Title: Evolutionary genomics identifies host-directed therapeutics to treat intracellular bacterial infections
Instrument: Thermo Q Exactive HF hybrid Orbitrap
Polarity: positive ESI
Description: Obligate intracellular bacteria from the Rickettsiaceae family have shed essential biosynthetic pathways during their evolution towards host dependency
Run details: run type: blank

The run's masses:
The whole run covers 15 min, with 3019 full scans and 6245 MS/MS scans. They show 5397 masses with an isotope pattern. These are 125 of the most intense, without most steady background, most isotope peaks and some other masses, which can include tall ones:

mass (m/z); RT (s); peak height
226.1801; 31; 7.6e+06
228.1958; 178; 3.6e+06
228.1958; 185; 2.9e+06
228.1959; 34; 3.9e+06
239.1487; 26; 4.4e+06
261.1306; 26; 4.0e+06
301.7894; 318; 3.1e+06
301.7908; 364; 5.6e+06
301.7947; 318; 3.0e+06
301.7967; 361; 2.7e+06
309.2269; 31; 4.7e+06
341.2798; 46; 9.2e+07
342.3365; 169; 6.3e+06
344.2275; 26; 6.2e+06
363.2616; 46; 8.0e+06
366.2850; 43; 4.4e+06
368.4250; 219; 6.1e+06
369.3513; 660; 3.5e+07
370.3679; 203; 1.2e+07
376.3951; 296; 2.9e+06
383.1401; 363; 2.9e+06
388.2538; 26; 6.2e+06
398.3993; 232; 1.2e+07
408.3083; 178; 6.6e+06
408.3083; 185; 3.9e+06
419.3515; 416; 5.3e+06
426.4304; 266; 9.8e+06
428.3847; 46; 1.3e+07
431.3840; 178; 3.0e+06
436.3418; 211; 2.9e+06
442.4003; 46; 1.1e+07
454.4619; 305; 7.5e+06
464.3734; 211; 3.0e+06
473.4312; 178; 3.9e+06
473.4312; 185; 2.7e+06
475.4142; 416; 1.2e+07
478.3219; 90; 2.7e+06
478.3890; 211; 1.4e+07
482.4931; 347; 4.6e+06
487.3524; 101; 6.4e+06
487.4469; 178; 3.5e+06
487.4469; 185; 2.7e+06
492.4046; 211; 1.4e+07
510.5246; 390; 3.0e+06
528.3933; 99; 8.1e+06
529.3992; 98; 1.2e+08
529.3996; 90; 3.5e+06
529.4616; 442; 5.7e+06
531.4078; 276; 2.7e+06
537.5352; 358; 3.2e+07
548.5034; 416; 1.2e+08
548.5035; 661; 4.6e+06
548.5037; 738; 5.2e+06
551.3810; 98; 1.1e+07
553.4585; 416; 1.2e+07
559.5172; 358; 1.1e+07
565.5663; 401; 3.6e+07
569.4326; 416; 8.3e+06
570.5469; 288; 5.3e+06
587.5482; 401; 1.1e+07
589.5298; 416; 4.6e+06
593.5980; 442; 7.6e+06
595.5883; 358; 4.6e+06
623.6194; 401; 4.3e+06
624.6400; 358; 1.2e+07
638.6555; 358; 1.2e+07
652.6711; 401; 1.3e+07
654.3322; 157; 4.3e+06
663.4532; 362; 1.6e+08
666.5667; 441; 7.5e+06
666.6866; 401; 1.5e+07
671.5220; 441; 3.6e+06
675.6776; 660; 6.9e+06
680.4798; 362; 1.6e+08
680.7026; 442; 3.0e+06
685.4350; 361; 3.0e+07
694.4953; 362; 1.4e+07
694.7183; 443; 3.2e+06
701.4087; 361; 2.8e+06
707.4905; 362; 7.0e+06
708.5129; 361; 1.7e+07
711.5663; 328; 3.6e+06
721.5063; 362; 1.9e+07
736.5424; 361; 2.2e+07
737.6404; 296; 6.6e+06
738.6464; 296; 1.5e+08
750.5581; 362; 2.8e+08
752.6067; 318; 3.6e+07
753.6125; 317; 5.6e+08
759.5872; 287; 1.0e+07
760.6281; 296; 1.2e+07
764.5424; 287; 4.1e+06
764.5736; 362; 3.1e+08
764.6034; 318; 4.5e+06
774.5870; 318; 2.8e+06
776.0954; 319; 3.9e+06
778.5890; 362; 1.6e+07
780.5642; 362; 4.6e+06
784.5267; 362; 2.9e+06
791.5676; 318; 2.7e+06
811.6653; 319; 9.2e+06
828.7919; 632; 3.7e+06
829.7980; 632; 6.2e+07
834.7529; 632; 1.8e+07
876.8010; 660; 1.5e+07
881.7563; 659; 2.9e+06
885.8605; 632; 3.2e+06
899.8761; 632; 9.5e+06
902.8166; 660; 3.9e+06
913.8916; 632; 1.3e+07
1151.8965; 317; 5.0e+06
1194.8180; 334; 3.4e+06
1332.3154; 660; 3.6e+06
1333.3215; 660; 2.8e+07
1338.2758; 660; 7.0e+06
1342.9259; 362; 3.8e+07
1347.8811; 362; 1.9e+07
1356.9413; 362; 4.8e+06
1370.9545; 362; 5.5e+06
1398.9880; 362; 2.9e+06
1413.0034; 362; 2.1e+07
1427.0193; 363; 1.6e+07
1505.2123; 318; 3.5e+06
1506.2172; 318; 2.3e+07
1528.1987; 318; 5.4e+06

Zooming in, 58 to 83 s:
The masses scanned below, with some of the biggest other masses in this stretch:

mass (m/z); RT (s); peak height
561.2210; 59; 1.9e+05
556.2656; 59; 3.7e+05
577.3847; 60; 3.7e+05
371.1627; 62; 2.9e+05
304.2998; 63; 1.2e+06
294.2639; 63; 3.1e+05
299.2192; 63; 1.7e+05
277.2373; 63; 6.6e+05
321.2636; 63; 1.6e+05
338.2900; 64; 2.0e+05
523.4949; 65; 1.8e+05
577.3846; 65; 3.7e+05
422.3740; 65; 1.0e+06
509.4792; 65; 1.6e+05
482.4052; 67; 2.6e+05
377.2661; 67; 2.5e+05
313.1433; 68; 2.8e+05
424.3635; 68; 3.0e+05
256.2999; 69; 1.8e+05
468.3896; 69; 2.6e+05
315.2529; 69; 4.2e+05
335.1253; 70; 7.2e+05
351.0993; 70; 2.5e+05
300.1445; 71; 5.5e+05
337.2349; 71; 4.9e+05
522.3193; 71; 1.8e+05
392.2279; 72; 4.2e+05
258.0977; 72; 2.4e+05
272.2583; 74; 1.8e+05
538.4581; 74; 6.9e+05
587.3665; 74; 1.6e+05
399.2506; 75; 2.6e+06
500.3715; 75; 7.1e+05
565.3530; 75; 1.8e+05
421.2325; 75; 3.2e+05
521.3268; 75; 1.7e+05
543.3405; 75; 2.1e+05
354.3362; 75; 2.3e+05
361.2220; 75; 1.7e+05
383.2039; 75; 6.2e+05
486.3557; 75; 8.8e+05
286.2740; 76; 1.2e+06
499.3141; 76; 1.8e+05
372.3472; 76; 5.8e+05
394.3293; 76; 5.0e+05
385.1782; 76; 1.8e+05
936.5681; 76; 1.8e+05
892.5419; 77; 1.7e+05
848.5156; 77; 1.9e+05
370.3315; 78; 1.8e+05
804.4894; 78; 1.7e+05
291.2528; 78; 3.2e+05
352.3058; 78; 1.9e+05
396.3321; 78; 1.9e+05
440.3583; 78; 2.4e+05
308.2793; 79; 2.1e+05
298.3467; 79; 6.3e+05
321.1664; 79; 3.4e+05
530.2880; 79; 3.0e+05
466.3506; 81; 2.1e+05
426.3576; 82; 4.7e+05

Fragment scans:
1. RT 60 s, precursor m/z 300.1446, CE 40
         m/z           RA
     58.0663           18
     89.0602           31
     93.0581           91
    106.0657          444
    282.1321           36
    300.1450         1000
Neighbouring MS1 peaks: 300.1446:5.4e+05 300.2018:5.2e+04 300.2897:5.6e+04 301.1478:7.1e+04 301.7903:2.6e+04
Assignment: Formula candidates: C14H22NO6+, score 0.89. Top candidate: [M+H]+ of C14H21NO6. Under C14H22NO6+: assigned ions: 106.0657 C7H8N+, 89.0602 C4H9O2+.

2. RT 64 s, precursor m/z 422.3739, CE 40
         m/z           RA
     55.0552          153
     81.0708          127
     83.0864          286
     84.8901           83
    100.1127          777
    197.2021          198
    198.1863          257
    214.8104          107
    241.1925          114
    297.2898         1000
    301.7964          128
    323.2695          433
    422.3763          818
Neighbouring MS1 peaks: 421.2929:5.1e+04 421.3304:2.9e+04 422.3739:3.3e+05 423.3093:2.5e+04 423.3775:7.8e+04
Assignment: C25H48N3O2+; most likely C25H47N3O2 as [M+H]+. No structure assigned.
Peaks: 55.0552: C4H7+; 81.0708: C6H9+; 83.0864: C6H11+; 100.1127: C6H14N+; 197.2021: C12H25N2+; 198.1863: C12H24NO+; 241.1925: C13H25N2O2+ (C12H23N lost); 422.3763: C25H48N3O2+ precursor
Possible structures for C25H47N3O2 [M+H]+ (probability): O=C(CCCCCCCCCCCNC(=O)NC1CCCCC1)NC1CCCCC1 (in silico) (23%); something else (77%)

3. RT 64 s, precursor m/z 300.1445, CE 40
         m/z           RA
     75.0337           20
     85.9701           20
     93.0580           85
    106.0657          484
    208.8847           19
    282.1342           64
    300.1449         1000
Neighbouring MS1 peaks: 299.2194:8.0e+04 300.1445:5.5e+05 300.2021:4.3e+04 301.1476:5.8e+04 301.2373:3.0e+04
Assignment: Ion C14H22NO6+; neutral C14H21NO6, RDBE 5; structure open.
Peaks: 93.0580: C6H7N+•; 106.0657: C7H8N+ (C7H14O6 lost); 282.1342: C14H20NO5+ (H2O lost); 300.1449: C14H22NO6+ precursor

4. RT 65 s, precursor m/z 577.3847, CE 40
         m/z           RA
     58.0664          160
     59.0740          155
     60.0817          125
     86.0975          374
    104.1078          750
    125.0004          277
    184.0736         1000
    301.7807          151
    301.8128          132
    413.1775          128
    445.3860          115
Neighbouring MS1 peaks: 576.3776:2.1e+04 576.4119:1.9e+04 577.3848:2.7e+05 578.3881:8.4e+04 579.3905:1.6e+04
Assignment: Small ions: 104.1078 C5H14NO+, 86.0975 C5H12N+, 60.0817 C3H10N+. Possible markers: 104.1078 (choline).

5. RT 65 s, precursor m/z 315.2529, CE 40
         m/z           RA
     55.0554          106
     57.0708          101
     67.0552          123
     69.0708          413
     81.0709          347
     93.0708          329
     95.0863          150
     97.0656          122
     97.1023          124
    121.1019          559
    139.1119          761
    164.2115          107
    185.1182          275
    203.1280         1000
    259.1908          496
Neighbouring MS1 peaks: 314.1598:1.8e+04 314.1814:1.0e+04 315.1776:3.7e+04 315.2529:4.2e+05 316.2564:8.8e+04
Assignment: [M+H]+ of C18H34O4; best candidate, uncertain: Dibutyl sebacate, CCCCOC(=O)CCCCCCCCC(=O)OCCCC. Class: Fatty Acyls.
Peaks: 55.0554: C4H7+; 57.0708: C4H9+; 67.0552: C5H7+; 69.0708: C5H9+; 81.0709: C6H9+; 93.0708: C7H9+; 95.0863: C7H11+; 97.0656: C6H9O+; 97.1023: C7H13+; 121.1019: C9H13+; 139.1119: C9H15O+ (C9H20O3 lost); 185.1182: C10H17O3+ (C8H18O lost); 203.1280: C10H19O4+ (C8H16 lost)
Possible structures for C18H34O4 [M+H]+ (probability): Dibutyl sebacate, CCCCOC(=O)CCCCCCCCC(=O)OCCCC (69%); 1-O-butyl 10-O-(2-methylpropyl) decanedioate, CCCCOC(=O)CCCCCCCCC(=O)OCC(C)C (4%); something else (27%)

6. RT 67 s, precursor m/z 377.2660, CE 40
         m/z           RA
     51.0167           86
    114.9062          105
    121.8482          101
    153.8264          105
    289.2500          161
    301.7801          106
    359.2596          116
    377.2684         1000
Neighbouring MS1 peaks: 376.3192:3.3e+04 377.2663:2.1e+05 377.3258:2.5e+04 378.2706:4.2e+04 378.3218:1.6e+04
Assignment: Best ion formula, uncertain: C21H38NaO4+. A better scan would help confirm this.

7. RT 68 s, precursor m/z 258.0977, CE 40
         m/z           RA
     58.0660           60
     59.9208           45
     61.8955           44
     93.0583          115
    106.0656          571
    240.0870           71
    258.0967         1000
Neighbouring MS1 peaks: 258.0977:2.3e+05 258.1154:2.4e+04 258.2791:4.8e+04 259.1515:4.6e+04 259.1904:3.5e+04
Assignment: Formula candidates: C11H16NO6+, score 0.79. Top candidate: [M+H]+ of C11H15NO6. Under C11H16NO6+: assigned ions: 106.0656 C7H8N+, 58.0660 C3H8N+.

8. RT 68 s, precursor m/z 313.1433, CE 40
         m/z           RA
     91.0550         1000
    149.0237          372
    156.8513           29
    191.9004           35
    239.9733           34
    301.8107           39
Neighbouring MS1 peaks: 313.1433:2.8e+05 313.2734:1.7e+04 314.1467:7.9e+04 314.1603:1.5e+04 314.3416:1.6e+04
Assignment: Tentatively Benzyl butyl phthalate, CCCCOC(=O)c1ccccc1C(=O)OCc1ccccc1 or a related isomer (C19H20O4, [M+H]+). Class: Benzene and substituted derivatives.
Peaks: 91.0550: C7H7+; 149.0237: C8H5O3+ (C11H16O lost)

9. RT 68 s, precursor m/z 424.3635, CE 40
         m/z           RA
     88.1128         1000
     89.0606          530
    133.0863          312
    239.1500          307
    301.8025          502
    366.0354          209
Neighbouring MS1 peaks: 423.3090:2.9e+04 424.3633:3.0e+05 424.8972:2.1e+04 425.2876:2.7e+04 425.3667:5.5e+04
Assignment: Ion formula C22H50NO6+; adduct and structure open. Class: Organooxygen compounds.
Peaks: 239.1500: C10H23O6+ (C12H27N lost)

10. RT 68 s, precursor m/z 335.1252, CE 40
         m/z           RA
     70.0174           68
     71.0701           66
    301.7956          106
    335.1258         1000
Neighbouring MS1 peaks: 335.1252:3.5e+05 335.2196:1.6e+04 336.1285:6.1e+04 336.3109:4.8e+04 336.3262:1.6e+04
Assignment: Ion formula C19H20NaO4+; adduct and structure open. Another ion of the same compound would help confirm this.

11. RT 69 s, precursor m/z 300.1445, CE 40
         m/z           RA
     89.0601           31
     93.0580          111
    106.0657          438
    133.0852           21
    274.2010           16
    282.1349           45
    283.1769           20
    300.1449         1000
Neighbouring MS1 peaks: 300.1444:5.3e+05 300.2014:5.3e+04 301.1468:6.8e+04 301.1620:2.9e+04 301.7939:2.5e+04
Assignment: Level 4: C14H21NO6 | [M+H]+.
Peaks: 89.0601: C4H9O2+; 93.0580: C6H7N+•; 106.0657: C7H8N+ (C7H14O6 lost); 282.1349: C14H20NO5+ (H2O lost); 300.1449: C14H22NO6+ precursor

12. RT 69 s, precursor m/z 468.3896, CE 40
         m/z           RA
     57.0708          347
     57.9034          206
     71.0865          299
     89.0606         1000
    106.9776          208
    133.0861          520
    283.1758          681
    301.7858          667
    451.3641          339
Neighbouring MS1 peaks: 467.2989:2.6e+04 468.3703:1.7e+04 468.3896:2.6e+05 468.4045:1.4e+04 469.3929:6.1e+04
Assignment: Best ion formula, uncertain: C24H54NO7+.
Peaks: 57.0708: C4H9+; 71.0865: C5H11+; 283.1758: C12H27O7+ (C12H27N lost); 451.3641: C24H51O7+ (NH3 lost)
Possible structures for C24H50O7 [M+NH4]+ (probability): Hexaethylene glycol monododecyl ether, CCCCCCCCCCCCOCCOCCOCCOCCOCCOCCO (42%); something else (58%)

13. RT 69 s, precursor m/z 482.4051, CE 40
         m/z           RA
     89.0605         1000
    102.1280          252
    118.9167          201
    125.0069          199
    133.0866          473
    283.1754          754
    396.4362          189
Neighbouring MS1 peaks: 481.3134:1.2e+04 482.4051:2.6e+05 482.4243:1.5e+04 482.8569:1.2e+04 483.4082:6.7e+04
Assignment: Ion formula C25H56NO7+; adduct and structure open. Class: Organooxygen compounds. A better scan would help confirm this.

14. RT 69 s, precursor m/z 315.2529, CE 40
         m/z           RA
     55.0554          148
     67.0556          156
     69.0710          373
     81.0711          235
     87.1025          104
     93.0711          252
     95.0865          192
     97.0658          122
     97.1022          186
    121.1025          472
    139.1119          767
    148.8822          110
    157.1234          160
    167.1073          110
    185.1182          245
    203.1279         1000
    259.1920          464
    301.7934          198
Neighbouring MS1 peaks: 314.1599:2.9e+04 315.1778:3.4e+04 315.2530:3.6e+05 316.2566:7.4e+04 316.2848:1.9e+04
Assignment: Likely Dibutyl sebacate, CCCCOC(=O)CCCCCCCCC(=O)OCCCC (C18H34O4, [M+H]+). Class: Fatty Acyls.
Peaks: 55.0554: C4H7+; 67.0556: C5H7+; 69.0710: C5H9+; 81.0711: C6H9+; 93.0711: C7H9+; 95.0865: C7H11+; 97.0658: C6H9O+; 97.1022: C7H13+; 121.1025: C9H13+; 139.1119: C9H15O+ (C9H20O3 lost); 157.1234: C9H17O2+ (piece *CCCCC(=O)OCCCC); 167.1073: C10H15O2+; 185.1182: C10H17O3+ (C8H18O lost); 259.1920: C14H27O4+ (piece *OC(=O)CCCCCCCCC(=O)OCCCC)
Possible structures for C18H34O4 [M+H]+ (probability): Dibutyl sebacate, CCCCOC(=O)CCCCCCCCC(=O)OCCCC (88%); something else (12%)

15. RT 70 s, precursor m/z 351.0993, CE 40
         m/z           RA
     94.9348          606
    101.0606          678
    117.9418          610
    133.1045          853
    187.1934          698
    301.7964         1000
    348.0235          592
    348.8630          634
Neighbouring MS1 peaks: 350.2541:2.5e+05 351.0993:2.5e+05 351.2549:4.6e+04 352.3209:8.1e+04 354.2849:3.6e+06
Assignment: Ion formula C19H20KO4+; adduct and structure open. Another ion of the same compound would help confirm this. Some main peaks are unassigned, so the spectrum may be mixed.

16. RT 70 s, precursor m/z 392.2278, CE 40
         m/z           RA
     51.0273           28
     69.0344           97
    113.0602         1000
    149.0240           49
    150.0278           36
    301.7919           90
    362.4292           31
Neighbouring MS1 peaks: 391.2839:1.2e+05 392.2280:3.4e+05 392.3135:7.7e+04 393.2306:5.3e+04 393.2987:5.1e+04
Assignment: Tentatively C=C(C)C(=O)OCCOCCOCCOCCOCCOC(=O)C(=C)C or a related isomer (C18H30O8, [M+NH4]+).
Peaks: 69.0344: C4H5O+; 113.0602: C6H9O2+; 149.0240: C8H5O3+
Possible structures for C18H30O8 [M+NH4]+ (probability): C=C(C)C(=O)OCCOCCOCCOCCOCCOC(=O)C(=C)C (37%); something else (63%)

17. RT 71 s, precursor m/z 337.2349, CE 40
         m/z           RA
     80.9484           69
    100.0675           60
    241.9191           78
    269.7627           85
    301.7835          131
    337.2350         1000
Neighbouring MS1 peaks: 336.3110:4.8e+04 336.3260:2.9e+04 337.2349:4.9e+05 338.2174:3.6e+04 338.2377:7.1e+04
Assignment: Ion formula C18H34NaO4+; adduct and structure open. Another ion of the same compound would help confirm this.

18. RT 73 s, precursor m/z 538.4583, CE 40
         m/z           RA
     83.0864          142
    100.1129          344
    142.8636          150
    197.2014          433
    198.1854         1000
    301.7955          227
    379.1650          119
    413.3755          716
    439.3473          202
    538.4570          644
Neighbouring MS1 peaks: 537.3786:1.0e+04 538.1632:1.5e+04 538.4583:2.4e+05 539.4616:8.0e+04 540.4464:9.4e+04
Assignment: Small ions: 100.1129 C6H14N+, 83.0864 C6H11+.

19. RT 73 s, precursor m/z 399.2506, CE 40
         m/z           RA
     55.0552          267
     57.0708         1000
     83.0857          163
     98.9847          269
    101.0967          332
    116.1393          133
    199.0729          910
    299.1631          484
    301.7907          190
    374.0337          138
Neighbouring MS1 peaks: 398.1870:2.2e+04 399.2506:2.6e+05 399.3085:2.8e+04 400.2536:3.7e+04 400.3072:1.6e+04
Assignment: [M+H]+ of C18H39O7P: Tri(butoxyethyl)phosphate, CCCCOCCOP(=O)(OCCOCCCC)OCCOCCCC. Class: Organic phosphoric acids and derivatives.
Peaks: 55.0552: C4H7+; 57.0708: C4H9+ (piece *CCCC); 83.0857: C6H11+; 98.9847: H4O4P+; 101.0967: C6H13O+ (piece *CCOCCCC); 299.1631: C12H28O6P+ (piece *OP(=O)(OCCOCCCC)OCCOCCCC)
Possible structures for C18H39O7P [M+H]+ (probability): Tri(butoxyethyl)phosphate, CCCCOCCOP(=O)(OCCOCCCC)OCCOCCCC (95%); something else (5%)

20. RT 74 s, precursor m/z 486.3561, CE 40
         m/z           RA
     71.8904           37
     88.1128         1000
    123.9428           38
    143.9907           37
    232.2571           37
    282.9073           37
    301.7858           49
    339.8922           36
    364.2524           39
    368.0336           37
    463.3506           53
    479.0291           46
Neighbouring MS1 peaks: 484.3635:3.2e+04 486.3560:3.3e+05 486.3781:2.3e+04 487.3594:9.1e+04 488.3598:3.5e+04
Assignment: Small ions: 88.1128 C5H14N+. Formula candidates: C30H48NO4+, score 0.09.

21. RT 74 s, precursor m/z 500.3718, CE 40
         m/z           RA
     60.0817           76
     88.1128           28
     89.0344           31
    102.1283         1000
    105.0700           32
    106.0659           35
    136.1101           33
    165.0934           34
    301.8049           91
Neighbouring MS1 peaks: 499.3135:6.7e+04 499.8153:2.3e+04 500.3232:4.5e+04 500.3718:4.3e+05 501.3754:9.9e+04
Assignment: Small ions: 102.1283 C6H16N+, 60.0817 C3H10N+. Formula candidates: C31H50NO4+, score 0.21.

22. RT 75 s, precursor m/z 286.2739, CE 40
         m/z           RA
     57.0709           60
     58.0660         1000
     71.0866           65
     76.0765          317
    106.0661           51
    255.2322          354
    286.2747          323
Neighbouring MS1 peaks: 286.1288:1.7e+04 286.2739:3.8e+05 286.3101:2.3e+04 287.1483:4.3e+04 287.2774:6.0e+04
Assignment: Tentatively N-(2-hydroxypropyl)tetradecanamide, CCCCCCCCCCCCCC(=O)NCC(C)O or a related isomer (C17H35NO2, [M+H]+). Class: Fatty Acyls.
Peaks: 57.0709: C4H9+; 58.0660: C3H8N+; 71.0866: C5H11+; 76.0765: C3H10NO+; 286.2747: C17H36NO2+ precursor

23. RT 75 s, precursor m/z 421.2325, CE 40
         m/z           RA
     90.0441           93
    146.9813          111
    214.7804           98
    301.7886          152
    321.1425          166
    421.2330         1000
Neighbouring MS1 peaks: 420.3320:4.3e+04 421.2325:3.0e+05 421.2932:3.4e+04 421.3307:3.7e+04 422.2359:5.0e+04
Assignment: Comes out with scan 19, and together they fit one molecule, C18H39O7P, as [M+H]+ there and [M+Na]+ here. So this ion is probably C18H39NaO7P+.

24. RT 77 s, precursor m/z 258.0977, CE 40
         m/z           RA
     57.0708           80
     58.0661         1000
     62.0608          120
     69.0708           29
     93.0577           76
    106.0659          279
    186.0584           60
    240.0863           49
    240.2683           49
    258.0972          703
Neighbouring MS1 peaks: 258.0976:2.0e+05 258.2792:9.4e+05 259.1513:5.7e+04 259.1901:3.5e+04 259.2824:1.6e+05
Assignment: Formula candidates: C11H16NO6+, score 0.83. Top candidate: [M+H]+ of C11H15NO6. Under C11H16NO6+: assigned product ions: 106.0659 C7H8N+, 62.0608 C2H8NO+, 58.0661 C3H8N+, 57.0708 C4H9+. The spectrum may be mixed.

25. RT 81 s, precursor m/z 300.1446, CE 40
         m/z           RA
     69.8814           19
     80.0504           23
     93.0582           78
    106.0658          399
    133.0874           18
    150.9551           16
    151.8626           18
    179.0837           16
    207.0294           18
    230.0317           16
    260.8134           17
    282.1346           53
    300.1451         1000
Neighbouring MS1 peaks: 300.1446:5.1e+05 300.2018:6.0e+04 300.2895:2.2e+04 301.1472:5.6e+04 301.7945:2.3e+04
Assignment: Mass differences fit H2O to 282.1346. Formula candidates: C14H22NO6+, score 0.90. Top candidate: [M+H]+ of C14H21NO6. Under C14H22NO6+: fragment formulas: 282.1346 C14H20NO5+, 133.0874 C6H13O3+, 106.0658 C7H8N+, 80.0504 C5H6N+.

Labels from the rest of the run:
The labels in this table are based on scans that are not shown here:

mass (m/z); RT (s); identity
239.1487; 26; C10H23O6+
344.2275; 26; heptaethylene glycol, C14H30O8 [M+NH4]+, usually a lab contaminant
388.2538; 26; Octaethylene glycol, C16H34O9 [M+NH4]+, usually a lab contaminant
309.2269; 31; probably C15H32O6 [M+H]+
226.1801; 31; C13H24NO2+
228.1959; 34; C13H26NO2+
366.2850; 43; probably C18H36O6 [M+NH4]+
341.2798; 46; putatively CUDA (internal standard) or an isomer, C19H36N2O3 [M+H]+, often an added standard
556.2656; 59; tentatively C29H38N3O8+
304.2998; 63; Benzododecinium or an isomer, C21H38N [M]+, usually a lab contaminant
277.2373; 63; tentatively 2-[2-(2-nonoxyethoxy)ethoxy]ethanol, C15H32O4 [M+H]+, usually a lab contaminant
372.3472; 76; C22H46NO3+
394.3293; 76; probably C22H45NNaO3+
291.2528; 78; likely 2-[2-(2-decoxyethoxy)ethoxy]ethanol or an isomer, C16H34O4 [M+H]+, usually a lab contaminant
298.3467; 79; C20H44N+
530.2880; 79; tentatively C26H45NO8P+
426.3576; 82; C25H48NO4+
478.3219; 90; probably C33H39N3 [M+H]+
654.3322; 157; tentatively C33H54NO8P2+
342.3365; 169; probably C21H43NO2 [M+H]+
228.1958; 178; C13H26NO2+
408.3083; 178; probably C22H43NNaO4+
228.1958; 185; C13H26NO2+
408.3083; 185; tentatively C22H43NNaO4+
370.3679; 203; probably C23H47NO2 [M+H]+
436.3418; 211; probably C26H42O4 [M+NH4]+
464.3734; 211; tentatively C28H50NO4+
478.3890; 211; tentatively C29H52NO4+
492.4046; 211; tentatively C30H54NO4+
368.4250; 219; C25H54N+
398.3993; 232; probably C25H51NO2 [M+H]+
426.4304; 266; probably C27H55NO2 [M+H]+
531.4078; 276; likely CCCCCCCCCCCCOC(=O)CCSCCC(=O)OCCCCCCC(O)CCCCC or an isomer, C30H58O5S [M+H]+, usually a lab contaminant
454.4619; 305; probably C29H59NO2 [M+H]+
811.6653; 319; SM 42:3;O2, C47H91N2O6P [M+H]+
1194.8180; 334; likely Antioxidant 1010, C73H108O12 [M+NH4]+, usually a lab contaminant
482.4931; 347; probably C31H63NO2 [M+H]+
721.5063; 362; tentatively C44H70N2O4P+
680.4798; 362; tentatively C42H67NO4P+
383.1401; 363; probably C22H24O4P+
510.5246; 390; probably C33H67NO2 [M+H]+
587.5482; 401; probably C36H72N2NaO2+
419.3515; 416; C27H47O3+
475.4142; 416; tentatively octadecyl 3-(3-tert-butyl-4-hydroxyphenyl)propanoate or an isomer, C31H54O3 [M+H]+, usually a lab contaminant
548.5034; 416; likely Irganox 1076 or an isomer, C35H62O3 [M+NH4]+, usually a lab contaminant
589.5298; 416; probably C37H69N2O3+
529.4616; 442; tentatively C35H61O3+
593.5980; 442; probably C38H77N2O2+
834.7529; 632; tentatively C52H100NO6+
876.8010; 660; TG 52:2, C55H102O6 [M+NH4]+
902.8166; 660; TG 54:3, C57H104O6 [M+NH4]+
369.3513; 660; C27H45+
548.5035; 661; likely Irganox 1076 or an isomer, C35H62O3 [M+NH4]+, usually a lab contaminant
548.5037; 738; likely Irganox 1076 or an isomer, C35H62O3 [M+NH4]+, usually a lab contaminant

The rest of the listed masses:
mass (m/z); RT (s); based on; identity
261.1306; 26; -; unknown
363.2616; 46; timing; probably [M+Na]+ of the molecule that gives 341.2798 (putatively CUDA (internal standard) or an isomer), often an added standard
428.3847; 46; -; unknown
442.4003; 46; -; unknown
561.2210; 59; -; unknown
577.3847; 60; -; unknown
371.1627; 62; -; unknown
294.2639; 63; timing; probably [M+NH4]+ of the molecule that gives 277.2373 (tentatively 2-[2-(2-nonoxyethoxy)ethoxy]ethanol), usually a lab contaminant
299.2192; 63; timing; probably [M+Na]+ of the molecule that gives 277.2373 (tentatively 2-[2-(2-nonoxyethoxy)ethoxy]ethanol), usually a lab contaminant
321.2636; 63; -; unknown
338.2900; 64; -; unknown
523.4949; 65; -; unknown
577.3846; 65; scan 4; unknown
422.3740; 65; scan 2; probably C25H47N3O2 [M+H]+
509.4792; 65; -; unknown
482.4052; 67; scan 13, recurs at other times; probably C25H56NO7+ (perhaps background, or a peak's tail)
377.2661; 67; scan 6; tentatively C21H38NaO4+
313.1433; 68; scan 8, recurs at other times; tentatively Benzyl butyl phthalate or an isomer, C19H20O4 [M+H]+, usually a lab contaminant (perhaps background, or a peak's tail)
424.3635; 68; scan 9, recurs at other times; C22H50NO6+ (perhaps background, or a peak's tail)
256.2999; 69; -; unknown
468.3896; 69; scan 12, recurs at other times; tentatively C24H54NO7+ (perhaps background, or a peak's tail)
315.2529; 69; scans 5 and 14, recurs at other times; likely Dibutyl sebacate, C18H34O4 [M+H]+, usually a lab contaminant (perhaps background, or a peak's tail)
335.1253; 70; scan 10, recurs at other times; probably C19H20NaO4+ (perhaps background, or a peak's tail)
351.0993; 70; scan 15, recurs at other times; probably C19H20KO4+ (the spectrum may be mixed) (perhaps background, or a peak's tail)
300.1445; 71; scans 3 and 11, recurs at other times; probably C14H21NO6 [M+H]+ (perhaps background, or a peak's tail)
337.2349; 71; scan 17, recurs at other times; probably C18H34NaO4+ (perhaps background, or a peak's tail)
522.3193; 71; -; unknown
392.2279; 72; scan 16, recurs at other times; tentatively C=C(C)C(=O)OCCOCCOCCOCCOCCOC(=O)C(=C)C or an isomer, C18H30O8 [M+NH4]+, usually a lab contaminant (perhaps background, or a peak's tail)
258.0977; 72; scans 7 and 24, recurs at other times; unknown (perhaps background, or a peak's tail)
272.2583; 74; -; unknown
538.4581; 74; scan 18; unknown
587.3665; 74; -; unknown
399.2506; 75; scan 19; Tri(butoxyethyl)phosphate, C18H39O7P [M+H]+, usually a lab contaminant
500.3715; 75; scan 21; unknown
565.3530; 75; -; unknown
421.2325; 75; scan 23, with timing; probably [M+Na]+ of the molecule that gives 399.2506 (Tri(butoxyethyl)phosphate), usually a lab contaminant
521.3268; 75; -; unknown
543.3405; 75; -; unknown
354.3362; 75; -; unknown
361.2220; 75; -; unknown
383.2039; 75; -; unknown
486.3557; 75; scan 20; unknown
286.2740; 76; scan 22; tentatively N-(2-hydroxypropyl)tetradecanamide or an isomer, C17H35NO2 [M+H]+, usually a lab contaminant
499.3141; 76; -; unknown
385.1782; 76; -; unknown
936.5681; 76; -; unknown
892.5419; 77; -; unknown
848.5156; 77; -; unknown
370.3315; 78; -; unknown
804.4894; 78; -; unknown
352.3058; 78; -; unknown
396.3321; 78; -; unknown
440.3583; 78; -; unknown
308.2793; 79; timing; probably [M+NH4]+ of the molecule that gives 291.2528 (likely 2-[2-(2-decoxyethoxy)ethoxy]ethanol or an isomer), usually a lab contaminant
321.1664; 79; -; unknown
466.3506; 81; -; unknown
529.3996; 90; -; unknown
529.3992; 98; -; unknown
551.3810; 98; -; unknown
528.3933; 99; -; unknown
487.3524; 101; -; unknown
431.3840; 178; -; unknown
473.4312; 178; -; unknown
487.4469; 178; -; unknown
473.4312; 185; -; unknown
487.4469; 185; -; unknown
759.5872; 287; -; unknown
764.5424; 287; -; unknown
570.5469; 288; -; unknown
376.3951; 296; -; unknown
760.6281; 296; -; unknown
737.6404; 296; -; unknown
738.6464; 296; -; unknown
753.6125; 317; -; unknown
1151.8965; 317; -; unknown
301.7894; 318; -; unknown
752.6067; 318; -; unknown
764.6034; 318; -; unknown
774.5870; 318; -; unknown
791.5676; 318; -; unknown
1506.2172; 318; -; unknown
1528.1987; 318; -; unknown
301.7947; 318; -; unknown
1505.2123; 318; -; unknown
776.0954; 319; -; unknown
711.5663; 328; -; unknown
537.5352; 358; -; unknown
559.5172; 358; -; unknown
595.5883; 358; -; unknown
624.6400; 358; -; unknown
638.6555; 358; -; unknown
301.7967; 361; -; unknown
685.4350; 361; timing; probably [M+Na]+ of the molecule that gives 680.4798 (tentatively C42H63O4P)
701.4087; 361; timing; probably [M+K]+ of the molecule that gives 680.4798 (tentatively C42H63O4P)
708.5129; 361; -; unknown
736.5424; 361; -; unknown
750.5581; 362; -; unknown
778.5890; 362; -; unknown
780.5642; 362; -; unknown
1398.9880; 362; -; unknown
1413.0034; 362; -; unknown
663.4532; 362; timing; probably [M+H]+ of the molecule that gives 680.4798 (tentatively C42H63O4P)
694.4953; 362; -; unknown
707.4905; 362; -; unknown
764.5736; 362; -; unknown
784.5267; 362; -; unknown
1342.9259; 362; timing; probably [2M+NH4]+ of the molecule that gives 680.4798 (tentatively C42H63O4P)
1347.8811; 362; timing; probably [2M+Na]+ of the molecule that gives 680.4798 (tentatively C42H63O4P)
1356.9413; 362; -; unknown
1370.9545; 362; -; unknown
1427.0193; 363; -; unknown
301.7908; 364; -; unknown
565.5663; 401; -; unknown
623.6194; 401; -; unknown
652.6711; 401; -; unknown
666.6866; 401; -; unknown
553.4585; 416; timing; probably [M+Na]+ of the molecule that gives 548.5034 (likely Irganox 1076 or an isomer), usually a lab contaminant
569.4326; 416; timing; probably [M+K]+ of the molecule that gives 548.5034 (likely Irganox 1076 or an isomer), usually a lab contaminant
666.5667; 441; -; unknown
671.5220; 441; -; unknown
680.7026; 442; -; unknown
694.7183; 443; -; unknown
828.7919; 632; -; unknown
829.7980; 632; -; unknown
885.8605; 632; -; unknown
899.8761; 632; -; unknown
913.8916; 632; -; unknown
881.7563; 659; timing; probably [M+Na]+ of the molecule that gives 876.8010 (TG 52:2)
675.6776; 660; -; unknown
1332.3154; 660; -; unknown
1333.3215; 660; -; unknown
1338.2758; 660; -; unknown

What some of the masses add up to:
- At 46 s, 2 masses probably come from one molecule, putatively CUDA (internal standard) or an isomer (C19H36N2O3), often an added standard: 341.2798 [M+H]+ and 363.2616 [M+Na]+.
- At 63 s, 3 masses probably come from one molecule, tentatively 2-[2-(2-nonoxyethoxy)ethoxy]ethanol (C15H32O4), usually a lab contaminant: 277.2373 [M+H]+, 299.2192 [M+Na]+ and 294.2639 [M+NH4]+.
- At 75 s, 2 masses probably come from one molecule, Tri(butoxyethyl)phosphate (C18H39O7P), usually a lab contaminant: 399.2506 [M+H]+ and 421.2325 [M+Na]+.
- At 78 s, 2 masses probably come from one molecule, likely 2-[2-(2-decoxyethoxy)ethoxy]ethanol or an isomer (C16H34O4), usually a lab contaminant: 291.2528 [M+H]+ and 308.2793 [M+NH4]+.
- At 362 s, 6 masses probably come from one molecule, C42H63O4P: 680.4798 [M+NH4]+, 663.4532 [M+H]+, 685.4350 [M+Na]+, 701.4087 [M+K]+, 1347.8811 [2M+Na]+ and 1342.9259 [2M+NH4]+.
- At 416 s, 3 masses probably come from one molecule, likely Irganox 1076 or an isomer (C35H62O3), usually a lab contaminant: 548.5034 [M+NH4]+, 553.4585 [M+Na]+ and 569.4326 [M+K]+.
- At 660 s, 2 masses probably come from one molecule, TG 52:2 (C55H102O6): 876.8010 [M+NH4]+ and 881.7563 [M+Na]+.